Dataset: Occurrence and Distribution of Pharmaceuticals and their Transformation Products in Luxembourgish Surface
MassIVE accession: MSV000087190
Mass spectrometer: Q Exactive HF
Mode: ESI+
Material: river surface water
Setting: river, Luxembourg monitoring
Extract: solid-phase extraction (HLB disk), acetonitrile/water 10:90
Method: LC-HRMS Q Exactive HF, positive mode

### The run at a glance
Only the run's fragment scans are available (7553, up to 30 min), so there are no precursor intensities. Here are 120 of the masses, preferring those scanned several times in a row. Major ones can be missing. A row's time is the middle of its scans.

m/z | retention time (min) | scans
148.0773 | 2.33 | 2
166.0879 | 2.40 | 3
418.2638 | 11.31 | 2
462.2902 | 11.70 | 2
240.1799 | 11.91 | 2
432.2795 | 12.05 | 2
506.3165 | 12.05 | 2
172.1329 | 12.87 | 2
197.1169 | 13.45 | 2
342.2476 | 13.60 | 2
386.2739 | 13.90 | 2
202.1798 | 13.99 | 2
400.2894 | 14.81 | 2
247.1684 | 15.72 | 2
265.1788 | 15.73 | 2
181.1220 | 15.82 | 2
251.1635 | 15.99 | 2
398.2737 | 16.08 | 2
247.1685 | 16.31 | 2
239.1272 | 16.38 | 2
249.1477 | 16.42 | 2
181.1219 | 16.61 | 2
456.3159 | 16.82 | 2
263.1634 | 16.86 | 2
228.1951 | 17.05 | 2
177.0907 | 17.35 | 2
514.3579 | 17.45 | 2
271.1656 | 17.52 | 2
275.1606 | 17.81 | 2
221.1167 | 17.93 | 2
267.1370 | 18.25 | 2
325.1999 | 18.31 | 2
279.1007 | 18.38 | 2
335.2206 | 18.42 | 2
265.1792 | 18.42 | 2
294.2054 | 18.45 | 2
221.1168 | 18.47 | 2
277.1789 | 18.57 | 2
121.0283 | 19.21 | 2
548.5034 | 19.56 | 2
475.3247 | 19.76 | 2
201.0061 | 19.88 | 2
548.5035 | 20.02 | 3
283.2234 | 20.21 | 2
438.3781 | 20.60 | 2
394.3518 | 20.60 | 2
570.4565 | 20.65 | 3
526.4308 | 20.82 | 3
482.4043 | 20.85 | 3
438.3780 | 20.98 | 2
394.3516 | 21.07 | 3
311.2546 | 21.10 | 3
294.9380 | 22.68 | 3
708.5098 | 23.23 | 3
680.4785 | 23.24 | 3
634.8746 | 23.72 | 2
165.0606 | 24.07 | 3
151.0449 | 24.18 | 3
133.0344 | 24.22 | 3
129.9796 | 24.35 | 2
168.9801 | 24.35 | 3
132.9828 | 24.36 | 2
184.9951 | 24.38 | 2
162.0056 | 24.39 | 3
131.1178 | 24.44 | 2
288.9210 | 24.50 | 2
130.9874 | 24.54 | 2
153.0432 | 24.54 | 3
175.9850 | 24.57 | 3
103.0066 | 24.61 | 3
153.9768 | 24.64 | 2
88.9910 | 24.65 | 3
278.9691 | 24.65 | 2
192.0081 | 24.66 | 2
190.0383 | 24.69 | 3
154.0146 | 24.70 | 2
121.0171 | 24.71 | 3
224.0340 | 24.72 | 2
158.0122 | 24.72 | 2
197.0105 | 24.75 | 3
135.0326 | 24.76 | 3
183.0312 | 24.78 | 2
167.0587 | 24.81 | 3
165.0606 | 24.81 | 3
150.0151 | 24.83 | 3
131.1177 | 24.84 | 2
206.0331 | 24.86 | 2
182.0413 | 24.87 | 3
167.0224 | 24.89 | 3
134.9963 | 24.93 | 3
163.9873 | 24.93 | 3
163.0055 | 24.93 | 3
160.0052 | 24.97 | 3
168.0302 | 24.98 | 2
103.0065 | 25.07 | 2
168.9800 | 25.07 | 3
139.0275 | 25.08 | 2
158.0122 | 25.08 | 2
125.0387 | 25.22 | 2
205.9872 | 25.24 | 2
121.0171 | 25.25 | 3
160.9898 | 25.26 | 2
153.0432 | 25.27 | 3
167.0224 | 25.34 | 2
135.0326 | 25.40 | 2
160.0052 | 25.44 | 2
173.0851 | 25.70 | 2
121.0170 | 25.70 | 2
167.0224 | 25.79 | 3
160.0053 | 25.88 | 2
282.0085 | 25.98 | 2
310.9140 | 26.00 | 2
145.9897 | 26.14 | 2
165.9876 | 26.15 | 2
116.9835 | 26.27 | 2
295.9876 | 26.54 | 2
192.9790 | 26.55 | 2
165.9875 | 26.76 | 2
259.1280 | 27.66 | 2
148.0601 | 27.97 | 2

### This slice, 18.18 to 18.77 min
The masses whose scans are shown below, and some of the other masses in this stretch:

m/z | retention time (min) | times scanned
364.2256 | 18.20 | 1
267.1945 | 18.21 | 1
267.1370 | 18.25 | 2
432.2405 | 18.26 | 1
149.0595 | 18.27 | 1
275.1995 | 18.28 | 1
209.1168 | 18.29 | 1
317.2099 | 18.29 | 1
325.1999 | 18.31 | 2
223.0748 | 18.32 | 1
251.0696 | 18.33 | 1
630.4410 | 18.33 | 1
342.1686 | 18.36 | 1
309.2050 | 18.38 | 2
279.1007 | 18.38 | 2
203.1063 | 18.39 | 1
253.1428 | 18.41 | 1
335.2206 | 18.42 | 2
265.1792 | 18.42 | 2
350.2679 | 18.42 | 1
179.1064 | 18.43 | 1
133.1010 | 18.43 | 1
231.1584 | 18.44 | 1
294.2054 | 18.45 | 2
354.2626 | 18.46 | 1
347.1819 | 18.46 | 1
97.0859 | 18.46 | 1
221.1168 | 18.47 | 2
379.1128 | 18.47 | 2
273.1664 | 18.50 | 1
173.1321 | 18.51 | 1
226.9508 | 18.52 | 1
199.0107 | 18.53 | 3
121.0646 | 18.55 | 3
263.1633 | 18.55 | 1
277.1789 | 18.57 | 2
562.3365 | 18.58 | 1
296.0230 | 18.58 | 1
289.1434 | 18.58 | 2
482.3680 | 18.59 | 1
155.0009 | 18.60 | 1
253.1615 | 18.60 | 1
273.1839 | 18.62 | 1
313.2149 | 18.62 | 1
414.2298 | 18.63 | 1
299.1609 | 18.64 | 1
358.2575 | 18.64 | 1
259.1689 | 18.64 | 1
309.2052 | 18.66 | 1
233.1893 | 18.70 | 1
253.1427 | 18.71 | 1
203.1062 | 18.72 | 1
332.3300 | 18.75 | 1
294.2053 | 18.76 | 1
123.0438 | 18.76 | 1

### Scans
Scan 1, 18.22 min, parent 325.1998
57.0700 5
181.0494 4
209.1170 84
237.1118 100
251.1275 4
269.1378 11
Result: Likely formula C18H28O5 ([M+H]+, ion C18H29O5+). Estimated probability 0.83.
Fragment ions: 57.0700 C4H9+; 209.1170 C12H17O3+ (C6H12O2 lost); 237.1118 C13H17O4+ (C5H12O lost); 269.1378 C14H21O5+ (C4H8 lost)

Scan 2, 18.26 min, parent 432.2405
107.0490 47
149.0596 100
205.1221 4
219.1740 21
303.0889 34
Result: Ion formula probably C21H38NO6S+. Estimated probability 0.66.
Possible structures for C21H34O6S [M+NH4]+ (probability): CC(C)(C)c1cc(CCC(=O)OCCCCS(=O)(=O)O)cc(C(C)(C)C)c1O (in silico), p=16%; other, p=84%
Fragment ions: 107.0490 C7H7O+; 149.0596 C9H9O2+; 205.1221 C13H17O2+; 219.1740 C15H23O+; 303.0889 C13H19O6S+ (C8H19N lost)

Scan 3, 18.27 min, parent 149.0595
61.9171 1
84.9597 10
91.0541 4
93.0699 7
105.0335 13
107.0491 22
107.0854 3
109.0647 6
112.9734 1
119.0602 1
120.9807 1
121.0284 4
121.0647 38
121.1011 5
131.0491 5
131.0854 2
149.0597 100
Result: Ion formula C9H9O2+; adduct and structure open. Estimated probability 1.00.
Fragment ions: 91.0541 C7H7+ (C2H2O2 lost); 93.0699 C7H9+ (C2O2 lost); 105.0335 C7H5O+ (C2H4O lost); 107.0491 C7H7O+ (C2H2O lost); 121.0284 C7H5O2+ (C2H4 lost); 121.0647 C8H9O+ (CO lost); 131.0491 C9H7O+ (H2O lost); 149.0597 C9H9O2+ (precursor)

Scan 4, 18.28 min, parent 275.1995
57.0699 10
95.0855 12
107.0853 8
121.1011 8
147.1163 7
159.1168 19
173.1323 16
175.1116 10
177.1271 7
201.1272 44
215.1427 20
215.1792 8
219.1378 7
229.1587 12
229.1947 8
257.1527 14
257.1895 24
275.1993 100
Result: Ion formula C18H27O2+; adduct and structure open. Estimated probability 1.00.
Fragment ions: 57.0699 C4H9+; 95.0855 C7H11+ (C11H16O2 lost); 107.0853 C8H11+ (C10H16O2 lost); 121.1011 C9H13+ (C9H14O2 lost); 147.1163 C11H15+ (C7H12O2 lost); 159.1168 C12H15+ (C6H12O2 lost); 173.1323 C13H17+ (C5H10O2 lost); 175.1116 C12H15O+ (C6H12O lost); 177.1271 C12H17O+ (C6H10O lost); 201.1272 C14H17O+ (C4H10O lost); 215.1427 C15H19O+ (C3H8O lost); 215.1792 C16H23+ (C2H4O2 lost); 219.1378 C14H19O2+ (C4H8 lost); 229.1587 C16H21O+ (C2H6O lost); 229.1947 C17H25+ (CH2O2 lost); 257.1895 C18H25O+ (H2O lost); 275.1993 C18H27O2+ (precursor)

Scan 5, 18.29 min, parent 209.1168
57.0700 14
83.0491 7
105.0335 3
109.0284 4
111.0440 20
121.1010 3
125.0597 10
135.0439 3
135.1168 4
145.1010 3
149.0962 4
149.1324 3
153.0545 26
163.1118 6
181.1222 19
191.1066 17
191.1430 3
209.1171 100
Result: Ion formula C12H17O3+; adduct and structure open. Estimated probability 1.00.
Fragment ions: 57.0700 C4H9+ (C8H8O3 lost); 83.0491 C5H7O+ (C7H10O2 lost); 105.0335 C7H5O+ (C5H12O2 lost); 109.0284 C6H5O2+ (C6H12O lost); 111.0440 C6H7O2+ (C6H10O lost); 121.1010 C9H13+ (C3H4O3 lost); 125.0597 C7H9O2+ (C5H8O lost); 135.0439 C8H7O2+ (C4H10O lost); 135.1168 C10H15+ (C2H2O3 lost); 145.1010 C11H13+ (CH2O2 + H2O lost); 149.0962 C10H13O+ (C2H4O2 lost); 153.0545 C8H9O3+ (C4H8 lost); 163.1118 C11H15O+ (CH2O2 lost); 181.1222 C11H17O2+ (CO lost); 191.1066 C12H15O2+ (H2O lost); 209.1171 C12H17O3+ (precursor)

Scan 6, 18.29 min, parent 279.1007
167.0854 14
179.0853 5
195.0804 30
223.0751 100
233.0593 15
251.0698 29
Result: Likely formula C18H14O3 ([M+H]+, ion C18H15O3+). Estimated probability 0.94.
Possible structures for C18H14O3 [M+H]+ (probability): 2-ethoxy-3-phenylnaphthalene-1,4-dione, CCOC1=C(c2ccccc2)C(=O)c2ccccc2C1=O, p=34%; 2-ethoxy-6-phenylnaphthalene-1,4-dione, CCOC1=CC(=O)c2cc(-c3ccccc3)ccc2C1=O, p=12%; 2-(4-ethoxyphenyl)naphthalene-1,4-dione, CCOc1ccc(C2=CC(=O)c3ccccc3C2=O)cc1, p=5%; 2-ethoxy-5-phenylnaphthalene-1,4-dione, CCOC1=CC(=O)c2c(cccc2-c2ccccc2)C1=O, p=3%; other, p=46%
Fragment ions: 167.0854 C13H11+ (C5H4O3 lost); 179.0853 C14H11+ (C4H4O3 lost); 195.0804 C14H11O+ (C4H4O2 lost); 223.0751 C15H11O2+ (C3H4O lost); 233.0593 C16H9O2+ (C2H6O lost); 251.0698 C16H11O3+ (C2H4 lost)

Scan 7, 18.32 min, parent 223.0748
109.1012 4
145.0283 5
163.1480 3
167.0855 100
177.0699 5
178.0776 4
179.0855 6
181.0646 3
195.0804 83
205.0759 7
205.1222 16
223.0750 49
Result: Ion formula C15H11O2+; adduct and structure open. Estimated probability 1.00.
Fragment ions: 145.0283 C9H5O2+ (C6H6 lost); 167.0855 C13H11+ (C2O2 lost); 177.0699 C14H9+ (CH2O2 lost); 179.0855 C14H11+ (CO2 lost); 195.0804 C14H11O+ (CO lost); 223.0750 C15H11O2+ (precursor)

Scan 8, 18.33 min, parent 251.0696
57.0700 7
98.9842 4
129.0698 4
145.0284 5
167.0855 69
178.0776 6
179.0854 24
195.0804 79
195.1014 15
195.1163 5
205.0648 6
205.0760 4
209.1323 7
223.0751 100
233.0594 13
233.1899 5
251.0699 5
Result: Ion formula C16H11O3+; adduct and structure open. Estimated probability 0.99.
Fragment ions: 145.0284 C9H5O2+ (C7H6O lost); 167.0855 C13H11+ (C3O3 lost); 179.0854 C14H11+ (C2O3 lost); 195.0804 C14H11O+ (C2O2 lost); 205.0648 C15H9O+ (CH2O2 lost); 223.0751 C15H11O2+ (CO lost); 233.0594 C16H9O2+ (H2O lost); 251.0699 C16H11O3+ (precursor)

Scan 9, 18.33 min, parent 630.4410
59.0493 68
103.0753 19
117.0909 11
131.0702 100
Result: Likely formula C30H60O12 ([M+NH4]+, ion C30H64NO12+). Estimated probability 0.96.
Possible structures for C30H60O12 [M+NH4]+ (probability): CC(O)COC(C)COC(C)COC(C)COC(C)COC(C)COC(C)COC(C)COC(C)COC(C)C(=O)O (in silico), p=11%; CC(O)COC(C)COC(C)COC(C)COC(C)COC(C)COC(C)COC(C)COC(C)COCCC(=O)O, p=4%; other, p=85%
Fragment ions: 59.0493 C3H7O+; 103.0753 C5H11O2+; 117.0909 C6H13O2+; 131.0702 C6H11O3+

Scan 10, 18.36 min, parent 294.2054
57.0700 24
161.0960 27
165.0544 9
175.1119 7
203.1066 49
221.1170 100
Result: Ion formula C17H28NO3+; adduct and structure open. Estimated probability 1.00.
Fragment ions: 57.0700 C4H9+; 161.0960 C11H13O+ (C6H15NO2 lost); 165.0544 C9H9O3+ (C8H19N lost); 175.1119 C12H15O+ (C5H13NO2 lost); 221.1170 C13H17O3+ (C4H11N lost)

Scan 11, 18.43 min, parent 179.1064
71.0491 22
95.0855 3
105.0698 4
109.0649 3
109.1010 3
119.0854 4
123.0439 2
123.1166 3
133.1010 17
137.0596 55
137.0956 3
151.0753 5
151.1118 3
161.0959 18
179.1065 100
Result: Ion formula C11H15O2+; adduct and structure open. Estimated probability 1.00.
Fragment ions: 71.0491 C4H7O+ (C7H8O lost); 95.0855 C7H11+ (C4H4O2 lost); 105.0698 C8H9+ (C3H6O2 lost); 109.0649 C7H9O+ (C4H6O lost); 109.1010 C8H13+ (C3H2O2 lost); 119.0854 C9H11+ (C2H4O2 lost); 123.1166 C9H15+ (C2O2 lost); 133.1010 C10H13+ (CH2O2 lost); 137.0596 C8H9O2+ (C3H6 lost); 137.0956 C9H13O+ (C2H2O lost); 151.0753 C9H11O2+ (C2H4 lost); 151.1118 C10H15O+ (CO lost); 161.0959 C11H13O+ (H2O lost); 179.1065 C11H15O2+ (precursor)

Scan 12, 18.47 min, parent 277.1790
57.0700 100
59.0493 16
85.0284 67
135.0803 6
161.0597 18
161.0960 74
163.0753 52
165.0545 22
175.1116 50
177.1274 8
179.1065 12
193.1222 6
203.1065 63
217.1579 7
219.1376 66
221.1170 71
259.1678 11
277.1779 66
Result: Ion formula C17H25O3+; adduct and structure open. Estimated probability 0.99.
Fragment ions: 57.0700 C4H9+; 59.0493 C3H7O+; 85.0284 C4H5O2+ (C13H20O lost); 135.0803 C9H11O+ (C8H14O2 lost); 161.0597 C10H9O2+ (C7H16O lost); 161.0960 C11H13O+ (C6H12O2 lost); 163.0753 C10H11O2+ (C7H14O lost); 165.0545 C9H9O3+ (C8H16 lost); 175.1116 C12H15O+ (C5H10O2 lost); 177.1274 C12H17O+ (C5H8O2 lost); 179.1065 C11H15O2+ (C6H10O lost); 193.1222 C12H17O2+ (C5H8O lost); 203.1065 C13H15O2+ (C4H10O lost); 217.1579 C15H21O+ (C2H4O2 lost); 219.1376 C14H19O2+ (C3H6O lost); 221.1170 C13H17O3+ (C4H8 lost); 259.1678 C17H23O2+ (H2O lost); 277.1779 C17H25O3+ (precursor)

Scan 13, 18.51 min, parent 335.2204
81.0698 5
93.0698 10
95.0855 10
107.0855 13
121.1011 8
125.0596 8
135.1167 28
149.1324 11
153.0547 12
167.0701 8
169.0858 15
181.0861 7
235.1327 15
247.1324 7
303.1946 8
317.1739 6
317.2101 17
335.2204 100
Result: Ion formula C20H31O4+; adduct and structure open. Estimated probability 0.98.
Fragment ions: 81.0698 C6H9+; 93.0698 C7H9+; 95.0855 C7H11+; 107.0855 C8H11+; 121.1011 C9H13+; 125.0596 C7H9O2+; 135.1167 C10H15+; 149.1324 C11H17+ (C9H14O4 lost); 153.0547 C8H9O3+ (C12H22O lost); 167.0701 C9H11O3+ (C11H20O lost); 169.0858 C9H13O3+ (C11H18O lost); 181.0861 C10H13O3+ (C10H18O lost); 235.1327 C14H19O3+ (C6H12O lost); 247.1324 C15H19O3+ (C5H12O lost); 303.1946 C19H27O3+ (CH4O lost); 317.2101 C20H29O3+ (H2O lost); 335.2204 C20H31O4+ (precursor)

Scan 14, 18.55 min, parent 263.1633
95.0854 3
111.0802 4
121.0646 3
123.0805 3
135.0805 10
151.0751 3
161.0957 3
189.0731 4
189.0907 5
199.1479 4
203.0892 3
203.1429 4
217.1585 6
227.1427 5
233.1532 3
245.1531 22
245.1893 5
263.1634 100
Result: Ion formula C16H23O3+; adduct and structure open. Estimated probability 1.00.
Fragment ions: 95.0854 C7H11+ (C9H12O3 lost); 111.0802 C7H11O+ (C9H12O2 lost); 121.0646 C8H9O+ (C8H14O2 lost); 123.0805 C8H11O+ (C8H12O2 lost); 135.0805 C9H11O+ (C7H12O2 lost); 151.0751 C9H11O2+ (C7H12O lost); 161.0957 C11H13O+ (C5H10O2 lost); 189.0907 C12H13O2+ (C4H10O lost); 199.1479 C15H19+ (CH2O2 + H2O lost); 203.1429 C14H19O+ (C2H4O2 lost); 217.1585 C15H21O+ (CH2O2 lost); 227.1427 C16H19O+ (2 H2O lost); 233.1532 C15H21O2+ (CH2O lost); 245.1531 C16H21O2+ (H2O lost); 263.1634 C16H23O3+ (precursor)

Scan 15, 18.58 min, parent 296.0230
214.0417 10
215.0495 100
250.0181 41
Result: [M+H]+ of C14H11Cl2NO2, probably Diclofenac, O=C(O)Cc1ccccc1Nc1c(Cl)cccc1Cl. Estimated probability 0.80.
Possible structures for C14H11Cl2NO2 [M+H]+ (probability): Diclofenac, O=C(O)Cc1ccccc1Nc1c(Cl)cccc1Cl, p=80%; 2-[3-amino-2-(2,6-dichlorophenyl)phenyl]acetic acid, Nc1cccc(CC(=O)O)c1-c1c(Cl)cccc1Cl, p=5%; other, p=15%
Fragment ions: 214.0417 C13H9ClN+ (CH3ClO2 lost); 215.0495 C13H10ClN+•; 250.0181 C13H10Cl2N+ (CH2O2 lost)

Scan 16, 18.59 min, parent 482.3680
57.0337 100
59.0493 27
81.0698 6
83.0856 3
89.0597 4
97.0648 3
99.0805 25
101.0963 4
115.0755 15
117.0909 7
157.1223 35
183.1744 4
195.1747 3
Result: Likely formula C24H48O8 ([M+NH4]+, ion C24H52NO8+). Estimated probability 0.87.
Possible structures for C24H48O8 [M+NH4]+ (probability): C=CCOCC(C)OCC(C)OCC(C)OCC(C)OCC(C)OCC(C)OCC(C)O (in silico), p=22%; other, p=78%
Fragment ions: 57.0337 C3H5O+; 59.0493 C3H7O+; 81.0698 C6H9+; 89.0597 C4H9O2+; 99.0805 C6H11O+; 101.0963 C6H13O+; 115.0755 C6H11O2+; 117.0909 C6H13O2+; 157.1223 C9H17O2+; 183.1744 C12H23O+

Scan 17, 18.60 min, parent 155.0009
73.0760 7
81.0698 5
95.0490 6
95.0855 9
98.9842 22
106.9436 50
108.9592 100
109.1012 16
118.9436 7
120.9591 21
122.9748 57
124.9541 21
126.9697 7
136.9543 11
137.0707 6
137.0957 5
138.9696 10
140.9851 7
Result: Ion formula probably C3H7O5S+. Estimated probability 0.66.
Fragment ions: 108.9592 CHO4S+ (C2H6O lost); 120.9591 C2HO4S+; 122.9748 C2H3O4S+ (CH4O lost); 124.9541 CHO5S+ (C2H6 lost); 126.9697 CH3O5S+ (C2H4 lost); 138.9696 C2H3O5S+ (CH4 lost); 140.9851 C2H5O5S+ (CH2 lost)

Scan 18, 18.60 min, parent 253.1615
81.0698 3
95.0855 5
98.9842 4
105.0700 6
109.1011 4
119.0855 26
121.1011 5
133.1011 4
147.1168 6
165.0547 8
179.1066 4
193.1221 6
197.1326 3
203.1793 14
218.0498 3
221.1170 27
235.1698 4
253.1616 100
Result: By mass alone: 147.1168 C11H15+, 133.1011 C10H13+, 121.1011 C9H13+, 119.0855 C9H11+, 109.1011 C8H13+, 105.0700 C8H9+, 95.0855 C7H11+, 81.0698 C6H9+.

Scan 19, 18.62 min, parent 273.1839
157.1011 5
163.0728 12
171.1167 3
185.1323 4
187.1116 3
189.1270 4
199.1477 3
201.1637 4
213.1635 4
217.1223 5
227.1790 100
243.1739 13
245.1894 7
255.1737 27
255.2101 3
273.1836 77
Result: Ion formula C18H25O2+; adduct and structure open. Estimated probability 1.00.
Fragment ions: 157.1011 C12H13+ (C6H12O2 lost); 189.1270 C13H17O+ (C5H8O lost); 217.1223 C14H17O2+ (C4H8 lost); 227.1790 C17H23+ (CH2O2 lost); 243.1739 C17H23O+ (CH2O lost); 245.1894 C17H25O+ (CO lost); 255.1737 C18H23O+ (H2O lost); 273.1836 C18H25O2+ (precursor)

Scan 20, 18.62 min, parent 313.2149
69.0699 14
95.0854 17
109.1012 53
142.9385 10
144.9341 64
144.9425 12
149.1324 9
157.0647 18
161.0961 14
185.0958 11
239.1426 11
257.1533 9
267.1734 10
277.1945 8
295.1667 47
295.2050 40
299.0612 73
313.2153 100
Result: Ion formula probably C21H29O2+. Estimated probability 0.82.
Fragment ions: 69.0699 C5H9+; 95.0854 C7H11+; 109.1012 C8H13+; 149.1324 C11H17+ (C10H12O2 lost); 157.0647 C11H9O+ (C10H20O lost); 161.0961 C11H13O+ (C10H16O lost); 185.0958 C13H13O+ (C8H16O lost); 239.1426 C17H19O+ (C4H10O lost); 257.1533 C17H21O2+ (C4H8 lost); 267.1734 C19H23O+ (C2H6O lost); 277.1945 C21H25+ (2 H2O lost); 295.2050 C21H27O+ (H2O lost); 313.2153 C21H29O2+ (precursor)

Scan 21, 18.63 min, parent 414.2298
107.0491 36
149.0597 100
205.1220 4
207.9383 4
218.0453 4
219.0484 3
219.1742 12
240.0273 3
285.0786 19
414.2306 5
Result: Candidate ion formulas, none certain: C21H36NO5S+ 0.62. If right, neutral C21H35NO5S, [M+H]+. If C21H36NO5S+: peaks explained: 285.0786 C13H17O5S+, 219.1742 C15H23O+, 205.1220 C13H17O2+, 149.0597 C9H9O2+, 107.0491 C7H7O+.

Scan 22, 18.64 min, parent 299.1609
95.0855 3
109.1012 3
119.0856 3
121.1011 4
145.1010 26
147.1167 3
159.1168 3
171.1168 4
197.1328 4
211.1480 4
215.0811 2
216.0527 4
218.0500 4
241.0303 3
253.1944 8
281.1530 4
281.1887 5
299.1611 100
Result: Ion formula probably C12H28O6P+. This spectrum alone may not be enough to confirm it. Estimated probability 0.53.
Possible structures for C12H27O6P [M+H]+ (probability): Bis(2-butoxyethyl) hydrogen phosphate, CCCCOCCOP(=O)(O)OCCOCCCC, p=38%; other, p=62%
Fragment ions: 95.0855 C7H11+; 109.1012 C8H13+; 119.0856 C9H11+; 121.1011 C9H13+; 145.1010 C11H13+; 147.1167 C11H15+; 159.1168 C12H15+; 281.1530 C12H26O5P+ (H2O lost); 299.1611 C12H28O6P+ (precursor)

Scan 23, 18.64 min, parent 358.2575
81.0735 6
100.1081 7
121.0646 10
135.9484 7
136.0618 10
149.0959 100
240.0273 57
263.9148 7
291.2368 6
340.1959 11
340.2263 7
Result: Ion formula probably C19H36NO5+. A better scan would help confirm this. Estimated probability 0.70.
Fragment ions: 121.0646 C8H9O+; 149.0959 C10H13O+

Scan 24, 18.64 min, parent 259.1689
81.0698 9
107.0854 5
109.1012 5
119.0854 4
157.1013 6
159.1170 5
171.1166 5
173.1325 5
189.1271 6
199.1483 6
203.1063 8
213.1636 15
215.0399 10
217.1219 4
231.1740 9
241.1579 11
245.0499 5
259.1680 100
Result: Ion formula C17H23O2+; adduct and structure open. Estimated probability 0.99.
Fragment ions: 81.0698 C6H9+ (C11H14O2 lost); 107.0854 C8H11+ (C9H12O2 lost); 109.1012 C8H13+ (C9H10O2 lost); 119.0854 C9H11+ (C8H12O2 lost); 157.1013 C12H13+ (C5H10O2 lost); 159.1170 C12H15+ (C5H8O2 lost); 171.1166 C13H15+ (C4H8O2 lost); 173.1325 C13H17+ (C4H6O2 lost); 189.1271 C13H17O+ (C4H6O lost); 199.1483 C15H19+ (C2H4O2 lost); 203.1063 C13H15O2+ (C4H8 lost); 213.1636 C16H21+ (CH2O2 lost); 217.1219 C14H17O2+ (C3H6 lost); 231.1740 C16H23O+ (CO lost); 241.1579 C17H21O+ (H2O lost); 259.1680 C17H23O2+ (precursor)

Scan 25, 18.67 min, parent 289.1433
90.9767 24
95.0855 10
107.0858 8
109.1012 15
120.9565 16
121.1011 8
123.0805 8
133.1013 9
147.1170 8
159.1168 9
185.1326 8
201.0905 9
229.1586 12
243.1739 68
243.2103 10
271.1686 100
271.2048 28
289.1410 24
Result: Ion formula probably C15H22NaO4+. Another ion of the same compound would help confirm this.

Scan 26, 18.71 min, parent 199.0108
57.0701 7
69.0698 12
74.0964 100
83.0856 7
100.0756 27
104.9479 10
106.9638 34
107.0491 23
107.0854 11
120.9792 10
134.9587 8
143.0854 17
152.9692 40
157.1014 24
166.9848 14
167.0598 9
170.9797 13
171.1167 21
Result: Reads as nickel adduct ion (NiC4H13O5+). Estimated probability 0.73.

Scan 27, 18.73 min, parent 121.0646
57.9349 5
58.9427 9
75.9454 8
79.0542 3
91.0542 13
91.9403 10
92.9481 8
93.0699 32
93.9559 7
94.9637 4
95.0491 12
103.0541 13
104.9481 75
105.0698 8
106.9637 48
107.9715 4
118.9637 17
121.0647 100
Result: Ion formula probably C8H9O+.

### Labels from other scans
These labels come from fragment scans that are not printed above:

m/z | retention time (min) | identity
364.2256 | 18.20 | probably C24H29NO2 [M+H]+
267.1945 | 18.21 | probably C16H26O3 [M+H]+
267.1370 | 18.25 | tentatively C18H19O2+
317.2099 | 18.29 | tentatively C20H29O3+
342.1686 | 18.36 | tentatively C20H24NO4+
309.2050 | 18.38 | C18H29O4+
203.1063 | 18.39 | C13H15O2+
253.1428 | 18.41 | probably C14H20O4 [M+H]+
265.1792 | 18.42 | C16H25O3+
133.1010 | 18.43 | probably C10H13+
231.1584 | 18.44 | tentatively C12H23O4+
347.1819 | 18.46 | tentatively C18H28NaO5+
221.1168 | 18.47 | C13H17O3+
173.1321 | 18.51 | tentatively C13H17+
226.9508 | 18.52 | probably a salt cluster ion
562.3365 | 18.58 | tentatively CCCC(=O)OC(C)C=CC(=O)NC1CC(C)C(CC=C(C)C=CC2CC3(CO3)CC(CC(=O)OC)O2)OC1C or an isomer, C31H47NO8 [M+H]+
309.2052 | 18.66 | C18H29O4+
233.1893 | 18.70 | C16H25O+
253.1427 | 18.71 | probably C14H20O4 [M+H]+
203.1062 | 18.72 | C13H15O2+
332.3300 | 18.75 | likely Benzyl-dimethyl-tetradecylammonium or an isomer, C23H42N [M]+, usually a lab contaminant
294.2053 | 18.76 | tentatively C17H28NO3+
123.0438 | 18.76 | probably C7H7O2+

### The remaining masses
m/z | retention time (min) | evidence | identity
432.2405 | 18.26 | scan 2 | tentatively C21H38NO6S+
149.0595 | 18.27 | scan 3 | C9H9O2+
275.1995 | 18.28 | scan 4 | C18H27O2+
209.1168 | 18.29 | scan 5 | C12H17O3+
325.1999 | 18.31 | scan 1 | probably C18H28O5 [M+H]+
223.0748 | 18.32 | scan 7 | C15H11O2+
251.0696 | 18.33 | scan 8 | C16H11O3+
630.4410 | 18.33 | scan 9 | probably C30H60O12 [M+NH4]+
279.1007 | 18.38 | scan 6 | probably C18H14O3 [M+H]+
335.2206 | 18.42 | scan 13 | C20H31O4+
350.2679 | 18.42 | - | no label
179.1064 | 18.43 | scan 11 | C11H15O2+
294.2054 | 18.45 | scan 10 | C17H28NO3+
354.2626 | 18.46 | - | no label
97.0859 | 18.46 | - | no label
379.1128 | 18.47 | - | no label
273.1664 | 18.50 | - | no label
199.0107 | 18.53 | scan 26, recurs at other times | probably a nickel adduct ion (perhaps background, or a peak's tail)
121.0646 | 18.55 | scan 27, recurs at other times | tentatively C8H9O+ (perhaps background, or a peak's tail)
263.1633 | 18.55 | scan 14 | C16H23O3+
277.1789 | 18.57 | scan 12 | C17H25O3+
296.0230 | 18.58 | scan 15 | likely Diclofenac, C14H11Cl2NO2 [M+H]+
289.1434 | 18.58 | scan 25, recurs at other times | tentatively C15H22NaO4+ (perhaps background, or a peak's tail)
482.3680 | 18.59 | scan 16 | probably C24H48O8 [M+NH4]+
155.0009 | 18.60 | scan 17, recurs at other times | tentatively C3H7O5S+ (perhaps background, or a peak's tail)
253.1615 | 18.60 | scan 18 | no label
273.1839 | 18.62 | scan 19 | C18H25O2+
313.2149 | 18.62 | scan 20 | tentatively C21H29O2+
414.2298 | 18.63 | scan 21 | no label
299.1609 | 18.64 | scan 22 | tentatively C12H28O6P+
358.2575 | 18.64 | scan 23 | tentatively C19H36NO5+
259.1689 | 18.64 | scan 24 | C17H23O2+